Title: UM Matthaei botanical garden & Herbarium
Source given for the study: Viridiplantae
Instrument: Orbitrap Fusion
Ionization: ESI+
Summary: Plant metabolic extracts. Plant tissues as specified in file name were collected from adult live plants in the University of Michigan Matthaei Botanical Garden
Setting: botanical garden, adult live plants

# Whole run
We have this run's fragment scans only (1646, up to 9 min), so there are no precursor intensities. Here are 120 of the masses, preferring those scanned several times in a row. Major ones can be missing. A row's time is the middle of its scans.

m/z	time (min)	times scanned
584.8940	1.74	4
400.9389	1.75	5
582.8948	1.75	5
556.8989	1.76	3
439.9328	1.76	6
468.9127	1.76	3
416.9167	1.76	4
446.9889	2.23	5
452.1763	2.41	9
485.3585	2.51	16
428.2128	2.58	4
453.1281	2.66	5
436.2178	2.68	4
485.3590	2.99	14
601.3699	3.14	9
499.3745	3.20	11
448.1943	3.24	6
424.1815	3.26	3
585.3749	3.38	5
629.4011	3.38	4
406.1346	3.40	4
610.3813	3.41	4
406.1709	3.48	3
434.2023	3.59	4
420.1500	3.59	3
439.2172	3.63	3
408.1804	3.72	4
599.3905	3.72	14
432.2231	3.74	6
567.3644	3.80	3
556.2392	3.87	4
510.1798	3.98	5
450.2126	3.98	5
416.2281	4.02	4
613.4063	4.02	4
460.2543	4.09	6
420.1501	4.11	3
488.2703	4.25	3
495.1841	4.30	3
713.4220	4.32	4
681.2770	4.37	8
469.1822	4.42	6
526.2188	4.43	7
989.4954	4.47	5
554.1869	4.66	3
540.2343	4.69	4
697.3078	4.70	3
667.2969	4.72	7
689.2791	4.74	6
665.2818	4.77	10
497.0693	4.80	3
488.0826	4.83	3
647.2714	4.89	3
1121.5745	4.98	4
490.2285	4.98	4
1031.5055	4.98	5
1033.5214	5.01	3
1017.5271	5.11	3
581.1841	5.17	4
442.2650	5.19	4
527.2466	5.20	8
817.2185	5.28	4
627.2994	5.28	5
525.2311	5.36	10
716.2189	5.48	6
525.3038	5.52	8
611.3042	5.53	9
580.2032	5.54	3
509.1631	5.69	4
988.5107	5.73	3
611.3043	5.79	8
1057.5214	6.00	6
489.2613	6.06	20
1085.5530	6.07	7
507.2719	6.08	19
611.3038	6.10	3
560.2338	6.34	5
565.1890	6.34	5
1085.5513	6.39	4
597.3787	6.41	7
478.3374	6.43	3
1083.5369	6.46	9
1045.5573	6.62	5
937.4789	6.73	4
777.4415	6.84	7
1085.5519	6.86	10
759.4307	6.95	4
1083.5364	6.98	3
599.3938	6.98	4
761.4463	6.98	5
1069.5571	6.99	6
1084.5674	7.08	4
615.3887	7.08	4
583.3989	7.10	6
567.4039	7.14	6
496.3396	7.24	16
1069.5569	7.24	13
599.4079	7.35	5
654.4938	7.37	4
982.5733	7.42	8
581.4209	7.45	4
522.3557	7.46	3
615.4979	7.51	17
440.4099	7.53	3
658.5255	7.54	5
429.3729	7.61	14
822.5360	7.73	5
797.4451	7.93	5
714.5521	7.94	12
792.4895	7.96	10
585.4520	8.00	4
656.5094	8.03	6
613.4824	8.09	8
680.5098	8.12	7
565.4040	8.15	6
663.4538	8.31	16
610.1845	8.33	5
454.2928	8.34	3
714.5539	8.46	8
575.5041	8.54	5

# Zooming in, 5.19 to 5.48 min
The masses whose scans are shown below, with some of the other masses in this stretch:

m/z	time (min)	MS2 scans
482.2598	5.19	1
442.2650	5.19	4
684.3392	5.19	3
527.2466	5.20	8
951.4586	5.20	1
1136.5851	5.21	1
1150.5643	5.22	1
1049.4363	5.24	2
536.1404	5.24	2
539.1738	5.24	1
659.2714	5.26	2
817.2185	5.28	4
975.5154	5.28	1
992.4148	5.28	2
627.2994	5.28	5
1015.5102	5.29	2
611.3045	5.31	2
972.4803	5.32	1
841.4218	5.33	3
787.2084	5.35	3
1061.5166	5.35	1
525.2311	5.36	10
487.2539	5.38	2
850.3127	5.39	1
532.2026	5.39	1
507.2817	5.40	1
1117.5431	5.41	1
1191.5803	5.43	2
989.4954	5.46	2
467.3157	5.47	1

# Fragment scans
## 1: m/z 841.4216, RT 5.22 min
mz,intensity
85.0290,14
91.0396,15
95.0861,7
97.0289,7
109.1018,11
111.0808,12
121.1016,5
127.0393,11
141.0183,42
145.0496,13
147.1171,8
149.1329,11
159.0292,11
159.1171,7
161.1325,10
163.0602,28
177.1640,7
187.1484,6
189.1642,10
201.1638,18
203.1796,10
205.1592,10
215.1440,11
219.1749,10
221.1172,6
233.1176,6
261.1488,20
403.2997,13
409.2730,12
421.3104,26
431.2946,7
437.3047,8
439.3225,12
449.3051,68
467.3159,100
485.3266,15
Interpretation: Ion C42H65O17+, likely [M+H]+ of C42H64O17; structure open.
Fragment ions:
  485.3266 C30H45O5+
  467.3159 C30H43O4+
  449.3051 C30H41O3+
  439.3225 C29H43O3+
  437.3047 C29H41O3+
  431.2946 C30H39O2+
  421.3104 C29H41O2+
  409.2730 C27H37O3+
  403.2997 C29H39O+
  261.1488 C16H21O3+
  233.1176 C14H17O3+
  221.1172 C13H17O3+
  219.1749 C15H23O+
  215.1440 C15H19O+
  205.1592 C14H21O+
  203.1796 C15H23+
  201.1638 C15H21+
  189.1642 C14H21+
  187.1484 C14H19+
  177.1640 C13H21+
  163.0602 C6H11O5+
  161.1325 C12H17+
  159.1171 C12H15+
  159.0292 C6H7O5+
  149.1329 C11H17+
  147.1171 C11H15+
  145.0496 C6H9O4+
  141.0183 C6H5O4+
  127.0393 C6H7O3+
  121.1016 C9H13+
  111.0808 C7H11O+
  109.1018 C8H13+
  97.0289 C5H5O2+
  95.0861 C7H11+
  91.0396 C3H7O3+
  85.0290 C4H5O2+

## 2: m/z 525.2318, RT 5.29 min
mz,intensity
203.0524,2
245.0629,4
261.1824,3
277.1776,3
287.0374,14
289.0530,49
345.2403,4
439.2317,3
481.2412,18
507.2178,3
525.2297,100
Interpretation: Ion C24H38NaO11+, likely [M+Na]+ of C24H38O11; structure open.
Fragment ions:
  525.2297 C24H38NaO11+ precursor
  481.2412 C23H38NaO9+ (loss of CO2)
  439.2317 C21H36NaO8+ (loss of C3H2O3)
  345.2403 C20H34NaO3+ (loss of C4H4O8)
  289.0530 C9H14NaO9+
  287.0374 C9H12NaO9+
  277.1776 C15H26NaO3+
  261.1824 C15H26NaO2+
  245.0629 C8H14NaO7+
  203.0524 C6H12NaO6+

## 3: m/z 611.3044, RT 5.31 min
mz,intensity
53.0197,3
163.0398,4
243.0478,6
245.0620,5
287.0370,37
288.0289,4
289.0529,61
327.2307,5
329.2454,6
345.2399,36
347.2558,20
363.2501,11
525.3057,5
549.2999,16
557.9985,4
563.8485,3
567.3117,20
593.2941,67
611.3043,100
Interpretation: Ion C29H48NaO12+, likely [M+Na]+ of C29H48O12; structure open. Class: Prenol lipids.
Fragment ions:
  611.3043 C29H48NaO12+ precursor
  593.2941 C29H46NaO11+ (loss of H2O)
  363.2501 C20H36NaO4+
  347.2558 C20H36NaO3+
  345.2399 C20H34NaO3+
  329.2454 C20H34NaO2+
  327.2307 C20H32NaO2+
  289.0529 C9H14NaO9+
  287.0370 C9H12NaO9+
  243.0478 C8H12NaO7+
  163.0398 C9H7O3+

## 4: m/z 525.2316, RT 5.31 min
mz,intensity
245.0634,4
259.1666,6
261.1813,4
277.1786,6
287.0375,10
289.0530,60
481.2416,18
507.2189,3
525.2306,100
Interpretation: Ion C24H38NaO11+, likely [M+Na]+ of C24H38O11; structure open.
Fragment ions:
  525.2306 C24H38NaO11+ precursor
  507.2189 C24H36NaO10+ (loss of H2O)
  481.2416 C23H38NaO9+ (loss of CO2)
  289.0530 C9H14NaO9+
  287.0375 C9H12NaO9+
  277.1786 C15H26NaO3+
  259.1666 C15H24NaO2+
  245.0634 C8H14NaO7+

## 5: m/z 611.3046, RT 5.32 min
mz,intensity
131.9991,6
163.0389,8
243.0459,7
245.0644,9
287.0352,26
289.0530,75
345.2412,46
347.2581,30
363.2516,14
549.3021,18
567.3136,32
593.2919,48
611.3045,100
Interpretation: Ion C29H48NaO12+, likely [M+Na]+ of C29H48O12; structure open. Class: Prenol lipids.
Fragment ions:
  611.3045 C29H48NaO12+ precursor
  593.2919 C29H46NaO11+ (loss of H2O)
  567.3136 C28H48NaO10+ (loss of CO2)
  549.3021 C28H46NaO9+ (loss of CH2O3)
  363.2516 C20H36NaO4+
  347.2581 C22H35O3+
  345.2412 C20H34NaO3+
  289.0530 C9H14NaO9+
  245.0644 C8H14NaO7+
  163.0389 C9H7O3+

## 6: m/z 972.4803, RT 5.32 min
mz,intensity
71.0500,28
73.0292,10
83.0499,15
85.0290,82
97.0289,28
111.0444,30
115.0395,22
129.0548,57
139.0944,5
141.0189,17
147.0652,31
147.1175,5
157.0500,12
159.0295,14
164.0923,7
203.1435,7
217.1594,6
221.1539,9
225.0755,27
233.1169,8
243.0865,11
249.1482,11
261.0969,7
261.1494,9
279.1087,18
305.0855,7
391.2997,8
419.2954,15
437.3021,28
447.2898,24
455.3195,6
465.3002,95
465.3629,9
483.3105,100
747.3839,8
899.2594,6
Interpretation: Ion formula C47H74NO20+; adduct and structure open.
Fragment ions:
  483.3105 C30H43O5+
  465.3002 C30H41O4+
  447.2898 C30H39O3+
  419.2954 C29H39O2+
  391.2997 C28H39O+
  279.1087 C11H19O8+
  261.1494 C16H21O3+
  261.0969 C11H17O7+
  249.1482 C15H21O3+
  243.0865 C11H15O6+
  233.1169 C14H17O3+
  225.0755 C11H13O5+
  221.1539 C14H21O2+
  217.1594 C15H21O+
  203.1435 C14H19O+
  164.0923 C6H14NO4+
  159.0295 C6H7O5+
  157.0500 C7H9O4+
  147.1175 C11H15+
  147.0652 C6H11O4+
  141.0189 C6H5O4+
  129.0548 C6H9O3+
  115.0395 C5H7O3+
  111.0444 C6H7O2+
  97.0289 C5H5O2+
  85.0290 C4H5O2+
  83.0499 C5H7O+
  73.0292 C3H5O2+
  71.0500 C4H7O+

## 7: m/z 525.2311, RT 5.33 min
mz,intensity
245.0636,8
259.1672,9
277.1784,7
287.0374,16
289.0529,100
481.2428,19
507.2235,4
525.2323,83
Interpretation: Ion C24H38NaO11+, likely [M+Na]+ of C24H38O11; structure open.
Fragment ions:
  525.2323 C24H38NaO11+ precursor
  481.2428 C23H38NaO9+ (loss of CO2)
  289.0529 C9H14NaO9+
  287.0374 C9H12NaO9+
  277.1784 C15H26NaO3+
  259.1672 C15H24NaO2+
  245.0636 C8H14NaO7+

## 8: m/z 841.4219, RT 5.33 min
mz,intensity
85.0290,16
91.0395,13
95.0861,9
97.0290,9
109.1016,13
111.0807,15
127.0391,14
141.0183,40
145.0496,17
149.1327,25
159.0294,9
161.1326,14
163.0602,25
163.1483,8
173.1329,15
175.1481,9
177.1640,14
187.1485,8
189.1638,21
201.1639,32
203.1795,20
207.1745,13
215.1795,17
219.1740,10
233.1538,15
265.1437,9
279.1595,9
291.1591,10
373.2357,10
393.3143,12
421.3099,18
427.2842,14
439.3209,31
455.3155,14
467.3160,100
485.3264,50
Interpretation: Ion C42H65O17+, likely [M+H]+ of C42H64O17; structure open.
Fragment ions:
  485.3264 C30H45O5+
  467.3160 C30H43O4+
  455.3155 C29H43O4+
  439.3209 C29H43O3+
  427.2842 C27H39O4+
  421.3099 C29H41O2+
  393.3143 C28H41O+
  291.1591 C17H23O4+
  279.1595 C16H23O4+
  265.1437 C15H21O4+
  233.1538 C15H21O2+
  219.1740 C15H23O+
  215.1795 C16H23+
  207.1745 C14H23O+
  203.1795 C15H23+
  201.1639 C15H21+
  189.1638 C14H21+
  187.1485 C14H19+
  177.1640 C13H21+
  175.1481 C13H19+
  173.1329 C13H17+
  163.1483 C12H19+
  163.0602 C6H11O5+
  161.1326 C12H17+
  159.0294 C6H7O5+
  149.1327 C11H17+
  145.0496 C6H9O4+
  141.0183 C6H5O4+
  127.0391 C6H7O3+
  111.0807 C7H11O+
  109.1016 C8H13+
  97.0290 C5H5O2+
  95.0861 C7H11+
  91.0395 C3H7O3+
  85.0290 C4H5O2+

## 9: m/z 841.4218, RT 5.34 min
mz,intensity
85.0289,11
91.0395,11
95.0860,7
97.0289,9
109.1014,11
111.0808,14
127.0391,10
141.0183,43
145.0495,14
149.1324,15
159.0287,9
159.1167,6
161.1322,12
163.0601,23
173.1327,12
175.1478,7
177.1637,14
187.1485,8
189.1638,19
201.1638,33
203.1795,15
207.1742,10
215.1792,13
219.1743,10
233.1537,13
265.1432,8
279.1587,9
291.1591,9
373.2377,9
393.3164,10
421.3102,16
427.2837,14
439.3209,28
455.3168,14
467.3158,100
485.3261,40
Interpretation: Ion C42H65O17+, likely [M+H]+ of C42H64O17; structure open.
Fragment ions:
  485.3261 C30H45O5+
  467.3158 C30H43O4+
  455.3168 C29H43O4+
  439.3209 C29H43O3+
  427.2837 C27H39O4+
  421.3102 C29H41O2+
  393.3164 C28H41O+
  373.2377 C23H33O4+
  291.1591 C17H23O4+
  279.1587 C16H23O4+
  265.1432 C15H21O4+
  233.1537 C15H21O2+
  219.1743 C15H23O+
  215.1792 C16H23+
  207.1742 C14H23O+
  203.1795 C15H23+
  201.1638 C15H21+
  189.1638 C14H21+
  187.1485 C14H19+
  177.1637 C13H21+
  175.1478 C13H19+
  173.1327 C13H17+
  163.0601 C6H11O5+
  161.1322 C12H17+
  159.1167 C12H15+
  159.0287 C6H7O5+
  149.1324 C11H17+
  145.0495 C6H9O4+
  141.0183 C6H5O4+
  127.0391 C6H7O3+
  111.0808 C7H11O+
  109.1014 C8H13+
  97.0289 C5H5O2+
  95.0860 C7H11+
  91.0395 C3H7O3+
  85.0289 C4H5O2+

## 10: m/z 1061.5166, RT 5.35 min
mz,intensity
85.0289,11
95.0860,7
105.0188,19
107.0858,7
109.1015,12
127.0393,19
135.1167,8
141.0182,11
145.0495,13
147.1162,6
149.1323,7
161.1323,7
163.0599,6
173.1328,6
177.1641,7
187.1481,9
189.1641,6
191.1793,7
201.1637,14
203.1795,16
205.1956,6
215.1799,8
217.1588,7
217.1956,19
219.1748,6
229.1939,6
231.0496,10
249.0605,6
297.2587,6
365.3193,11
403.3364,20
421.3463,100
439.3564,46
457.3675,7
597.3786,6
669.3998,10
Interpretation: Ion C51H81O23+, likely [M+H]+ of C51H80O23; structure open.
Fragment ions:
  669.3998 C39H57O9+
  597.3786 C36H53O7+
  457.3675 C30H49O3+
  439.3564 C30H47O2+
  421.3463 C30H45O+
  403.3364 C30H43+
  365.3193 C27H41+
  297.2587 C22H33+
  249.0605 C9H13O8+
  231.0496 C9H11O7+
  219.1748 C15H23O+
  217.1956 C16H25+
  217.1588 C15H21O+
  215.1799 C16H23+
  205.1956 C15H25+
  203.1795 C15H23+
  201.1637 C15H21+
  191.1793 C14H23+
  189.1641 C14H21+
  187.1481 C14H19+
  177.1641 C13H21+
  173.1328 C13H17+
  163.0599 C6H11O5+
  161.1323 C12H17+
  149.1323 C11H17+
  147.1162 C11H15+
  145.0495 C6H9O4+
  141.0182 C6H5O4+
  135.1167 C10H15+
  127.0393 C6H7O3+
  109.1015 C8H13+
  107.0858 C8H11+
  105.0188 C3H5O4+
  95.0860 C7H11+
  85.0289 C4H5O2+

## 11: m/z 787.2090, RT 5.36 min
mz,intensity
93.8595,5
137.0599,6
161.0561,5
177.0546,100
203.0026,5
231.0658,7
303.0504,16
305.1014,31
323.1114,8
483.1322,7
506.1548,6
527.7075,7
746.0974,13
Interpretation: Ion C37H39O19+, likely [M+H]+ of C37H38O19; structure open. Class: Flavonoids.
Fragment ions:
  305.1014 C16H17O6+
  303.0504 C15H11O7+
  231.0658 C13H11O4+
  177.0546 C10H9O3+
  137.0599 C8H9O2+
Possible structures for C37H38O19 [M+H]+ (probability):
  0.10 COc1cc(C=CC(=O)OC2C(OCC3OC(Oc4c(-c5ccc(O)c(O)c5)oc5cc(O)cc(O)c5c4=O)C(O)C(O)C3O)OC(C)C(O)C2O)ccc1O (in silico)
  0.09 COc1cc(C=CC(=O)OC2C(Oc3c(-c4ccc(O)c(O)c4)oc4cc(O)cc(O)c4c3=O)OC(COC3OC(C)C(O)C(O)C3O)C(O)C2O)ccc1O
  0.81 other

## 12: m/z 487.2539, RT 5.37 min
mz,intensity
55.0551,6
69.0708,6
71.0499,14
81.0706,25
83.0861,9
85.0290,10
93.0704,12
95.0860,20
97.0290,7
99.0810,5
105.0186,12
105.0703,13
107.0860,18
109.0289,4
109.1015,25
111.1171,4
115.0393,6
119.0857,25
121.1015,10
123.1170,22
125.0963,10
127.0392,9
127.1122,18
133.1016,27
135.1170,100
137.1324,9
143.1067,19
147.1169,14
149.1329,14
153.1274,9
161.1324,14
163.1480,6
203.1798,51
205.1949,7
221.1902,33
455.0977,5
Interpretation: Ion formula C24H39O10+; adduct and structure open.
Fragment ions:
  221.1902 C15H25O+
  205.1949 C15H25+
  203.1798 C15H23+
  163.1480 C12H19+
  161.1324 C12H17+
  153.1274 C10H17O+
  149.1329 C11H17+
  147.1169 C11H15+
  143.1067 C8H15O2+
  137.1324 C10H17+
  135.1170 C10H15+
  133.1016 C10H13+
  127.1122 C8H15O+
  127.0392 C6H7O3+
  125.0963 C8H13O+
  123.1170 C9H15+
  121.1015 C9H13+
  119.0857 C9H11+
  115.0393 C5H7O3+
  111.1171 C8H15+
  109.1015 C8H13+
  109.0289 C6H5O2+
  107.0860 C8H11+
  105.0703 C8H9+
  105.0186 C3H5O4+
  99.0810 C6H11O+
  97.0290 C5H5O2+
  95.0860 C7H11+
  93.0704 C7H9+
  85.0290 C4H5O2+
  83.0861 C6H11+
  81.0706 C6H9+
  71.0499 C4H7O+
  69.0708 C5H9+
  55.0551 C4H7+

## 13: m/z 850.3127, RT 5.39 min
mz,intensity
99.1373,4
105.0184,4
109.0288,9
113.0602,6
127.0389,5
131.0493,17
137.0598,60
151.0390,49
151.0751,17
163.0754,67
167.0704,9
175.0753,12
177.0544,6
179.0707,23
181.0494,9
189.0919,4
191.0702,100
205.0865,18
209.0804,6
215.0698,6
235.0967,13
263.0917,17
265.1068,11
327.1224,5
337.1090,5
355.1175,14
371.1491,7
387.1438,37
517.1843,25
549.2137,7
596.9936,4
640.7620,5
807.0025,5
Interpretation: Ion C40H52NO19+, likely [M+NH4]+ of C40H48O19; structure open.
Fragment ions:
  549.2137 C31H33O9+
  387.1438 C21H23O7+
  371.1491 C21H23O6+
  355.1175 C20H19O6+
  327.1224 C19H19O5+
  265.1068 C14H17O5+
  263.0917 C14H15O5+
  235.0967 C13H15O4+
  215.0698 C13H11O3+
  209.0804 C11H13O4+
  205.0865 C12H13O3+
  191.0702 C11H11O3+
  189.0919 C12H13O2+
  181.0494 C9H9O4+
  179.0707 C10H11O3+
  177.0544 C10H9O3+
  175.0753 C11H11O2+
  167.0704 C9H11O3+
  163.0754 C10H11O2+
  151.0751 C9H11O2+
  151.0390 C8H7O3+
  137.0598 C8H9O2+
  131.0493 C9H7O+
  127.0389 C6H7O3+
  113.0602 C6H9O2+
  109.0288 C6H5O2+
  105.0184 C3H5O4+

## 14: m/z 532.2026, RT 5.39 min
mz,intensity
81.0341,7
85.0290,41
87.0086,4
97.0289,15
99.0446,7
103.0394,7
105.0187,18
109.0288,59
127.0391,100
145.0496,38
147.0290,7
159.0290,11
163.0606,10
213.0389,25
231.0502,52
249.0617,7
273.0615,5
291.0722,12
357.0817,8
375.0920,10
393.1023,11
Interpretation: Ion C23H34NO13+, likely [M+NH4]+ of C23H30O13; structure open.
Fragment ions:
  393.1023 C15H21O12+ (loss of C8H13NO)
  375.0920 C15H19O11+ (loss of C8H15NO2)
  357.0817 C15H17O10+ (loss of C8H17NO3)
  291.0722 C11H15O9+
  273.0615 C11H13O8+
  249.0617 C9H13O8+
  231.0502 C9H11O7+
  213.0389 C9H9O6+
  163.0606 C6H11O5+
  159.0290 C6H7O5+
  147.0290 C5H7O5+
  145.0496 C6H9O4+
  127.0391 C6H7O3+
  109.0288 C6H5O2+
  105.0187 C3H5O4+
  103.0394 C4H7O3+
  99.0446 C5H7O2+
  97.0289 C5H5O2+
  87.0086 C3H3O3+
  85.0290 C4H5O2+
  81.0341 C5H5O+

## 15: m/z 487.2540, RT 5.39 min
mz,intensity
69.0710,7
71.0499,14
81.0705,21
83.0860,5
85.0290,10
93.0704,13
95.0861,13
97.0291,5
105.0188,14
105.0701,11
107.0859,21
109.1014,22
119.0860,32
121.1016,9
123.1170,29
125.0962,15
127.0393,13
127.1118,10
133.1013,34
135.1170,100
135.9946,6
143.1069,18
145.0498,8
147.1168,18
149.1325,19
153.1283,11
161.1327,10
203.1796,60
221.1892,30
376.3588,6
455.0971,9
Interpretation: Ion formula C24H39O10+; adduct and structure open.
Fragment ions:
  203.1796 C15H23+
  161.1327 C12H17+
  153.1283 C10H17O+
  149.1325 C11H17+
  147.1168 C11H15+
  145.0498 C6H9O4+
  143.1069 C8H15O2+
  135.1170 C10H15+
  133.1013 C10H13+
  127.1118 C8H15O+
  127.0393 C6H7O3+
  125.0962 C8H13O+
  123.1170 C9H15+
  121.1016 C9H13+
  119.0860 C9H11+
  109.1014 C8H13+
  107.0859 C8H11+
  105.0701 C8H9+
  105.0188 C3H5O4+
  97.0291 C5H5O2+
  95.0861 C7H11+
  93.0704 C7H9+
  85.0290 C4H5O2+
  83.0860 C6H11+
  81.0705 C6H9+
  71.0499 C4H7O+

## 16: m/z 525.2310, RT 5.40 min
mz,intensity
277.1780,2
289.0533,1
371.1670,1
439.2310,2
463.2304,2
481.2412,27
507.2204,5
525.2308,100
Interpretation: Ion C24H38NaO11+, likely [M+Na]+ of C24H38O11; structure open.
Fragment ions:
  525.2308 C24H38NaO11+ precursor
  507.2204 C24H36NaO10+ (loss of H2O)
  481.2412 C23H38NaO9+ (loss of CO2)
  463.2304 C23H36NaO8+ (loss of CH2O3)
  439.2310 C21H36NaO8+ (loss of C3H2O3)
  371.1670 C16H28NaO8+ (loss of C8H10O3)
  289.0533 C9H14NaO9+
  277.1780 C15H26NaO3+

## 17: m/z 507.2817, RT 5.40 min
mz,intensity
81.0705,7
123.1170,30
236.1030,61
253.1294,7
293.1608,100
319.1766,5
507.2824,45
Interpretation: Fragments with one fitting formula: 123.1170 C9H15+, 81.0705 C6H9+. Formula candidates: C25H39N4O7+, score 0.33.

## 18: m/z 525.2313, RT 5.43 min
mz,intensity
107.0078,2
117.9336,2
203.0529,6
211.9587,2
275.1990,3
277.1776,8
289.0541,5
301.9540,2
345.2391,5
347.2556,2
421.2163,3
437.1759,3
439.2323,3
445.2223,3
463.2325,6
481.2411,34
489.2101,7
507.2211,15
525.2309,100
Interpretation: Ion C24H38NaO11+, likely [M+Na]+ of C24H38O11; structure open.
Fragment ions:
  525.2309 C24H38NaO11+ precursor
  507.2211 C24H36NaO10+ (loss of H2O)
  481.2411 C23H38NaO9+ (loss of CO2)
  463.2325 C23H36NaO8+ (loss of CH2O3)
  347.2556 C20H36NaO3+ (loss of C4H2O8)
  289.0541 C9H14NaO9+
  277.1776 C15H26NaO3+
  275.1990 C16H28NaO2+
  203.0529 C6H12NaO6+

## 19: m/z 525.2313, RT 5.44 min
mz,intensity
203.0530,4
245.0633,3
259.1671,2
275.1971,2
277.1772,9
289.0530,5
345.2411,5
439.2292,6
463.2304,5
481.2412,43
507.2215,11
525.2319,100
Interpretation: Ion C24H38NaO11+, likely [M+Na]+ of C24H38O11; structure open.
Fragment ions:
  525.2319 C24H38NaO11+ precursor
  507.2215 C24H36NaO10+ (loss of H2O)
  481.2412 C23H38NaO9+ (loss of CO2)
  463.2304 C23H36NaO8+ (loss of CH2O3)
  439.2292 C21H36NaO8+ (loss of C3H2O3)
  345.2411 C20H34NaO3+ (loss of C4H4O8)
  289.0530 C9H14NaO9+
  277.1772 C15H26NaO3+
  259.1671 C15H24NaO2+
  245.0633 C8H14NaO7+
  203.0530 C6H12NaO6+

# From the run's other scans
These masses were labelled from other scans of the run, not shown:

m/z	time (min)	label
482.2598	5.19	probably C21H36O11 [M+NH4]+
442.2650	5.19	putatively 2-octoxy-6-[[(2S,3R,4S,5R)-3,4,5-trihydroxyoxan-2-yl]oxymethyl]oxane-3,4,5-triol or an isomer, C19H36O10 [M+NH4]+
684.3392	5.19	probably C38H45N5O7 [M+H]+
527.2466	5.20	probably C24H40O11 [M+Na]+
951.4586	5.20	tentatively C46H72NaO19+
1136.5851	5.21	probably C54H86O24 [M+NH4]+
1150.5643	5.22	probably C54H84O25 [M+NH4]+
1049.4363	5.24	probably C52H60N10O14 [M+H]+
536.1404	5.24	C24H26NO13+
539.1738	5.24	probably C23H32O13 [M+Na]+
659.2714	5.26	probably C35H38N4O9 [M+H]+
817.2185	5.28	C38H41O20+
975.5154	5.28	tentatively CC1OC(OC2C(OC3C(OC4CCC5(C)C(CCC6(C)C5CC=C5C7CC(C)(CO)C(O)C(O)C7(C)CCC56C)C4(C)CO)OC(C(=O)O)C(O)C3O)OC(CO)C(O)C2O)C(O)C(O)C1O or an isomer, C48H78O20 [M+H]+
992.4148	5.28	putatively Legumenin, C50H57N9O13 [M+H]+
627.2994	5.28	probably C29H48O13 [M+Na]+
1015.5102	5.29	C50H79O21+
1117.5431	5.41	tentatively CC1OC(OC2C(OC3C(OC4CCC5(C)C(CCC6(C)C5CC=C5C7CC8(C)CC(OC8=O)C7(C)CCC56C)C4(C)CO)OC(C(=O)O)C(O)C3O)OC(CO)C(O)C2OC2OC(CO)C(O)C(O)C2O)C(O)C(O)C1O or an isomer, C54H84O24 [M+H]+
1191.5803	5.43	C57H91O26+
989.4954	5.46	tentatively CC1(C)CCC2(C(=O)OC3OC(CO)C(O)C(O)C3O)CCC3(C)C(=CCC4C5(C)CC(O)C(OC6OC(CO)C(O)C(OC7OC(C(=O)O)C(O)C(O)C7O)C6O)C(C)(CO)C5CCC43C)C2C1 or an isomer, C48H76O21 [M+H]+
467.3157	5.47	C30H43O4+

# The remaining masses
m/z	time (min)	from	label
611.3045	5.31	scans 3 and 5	probably C29H48O12 [M+Na]+
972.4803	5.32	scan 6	C47H74NO20+
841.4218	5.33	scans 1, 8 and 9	probably C42H64O17 [M+H]+
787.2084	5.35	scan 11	probably C37H38O19 [M+H]+
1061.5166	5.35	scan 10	probably C51H80O23 [M+H]+
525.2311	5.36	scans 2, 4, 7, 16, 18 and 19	probably C24H38O11 [M+Na]+
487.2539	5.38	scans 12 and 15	C24H39O10+
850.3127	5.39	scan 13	probably C40H48O19 [M+NH4]+
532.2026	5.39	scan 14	probably C23H30O13 [M+NH4]+
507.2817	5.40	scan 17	no label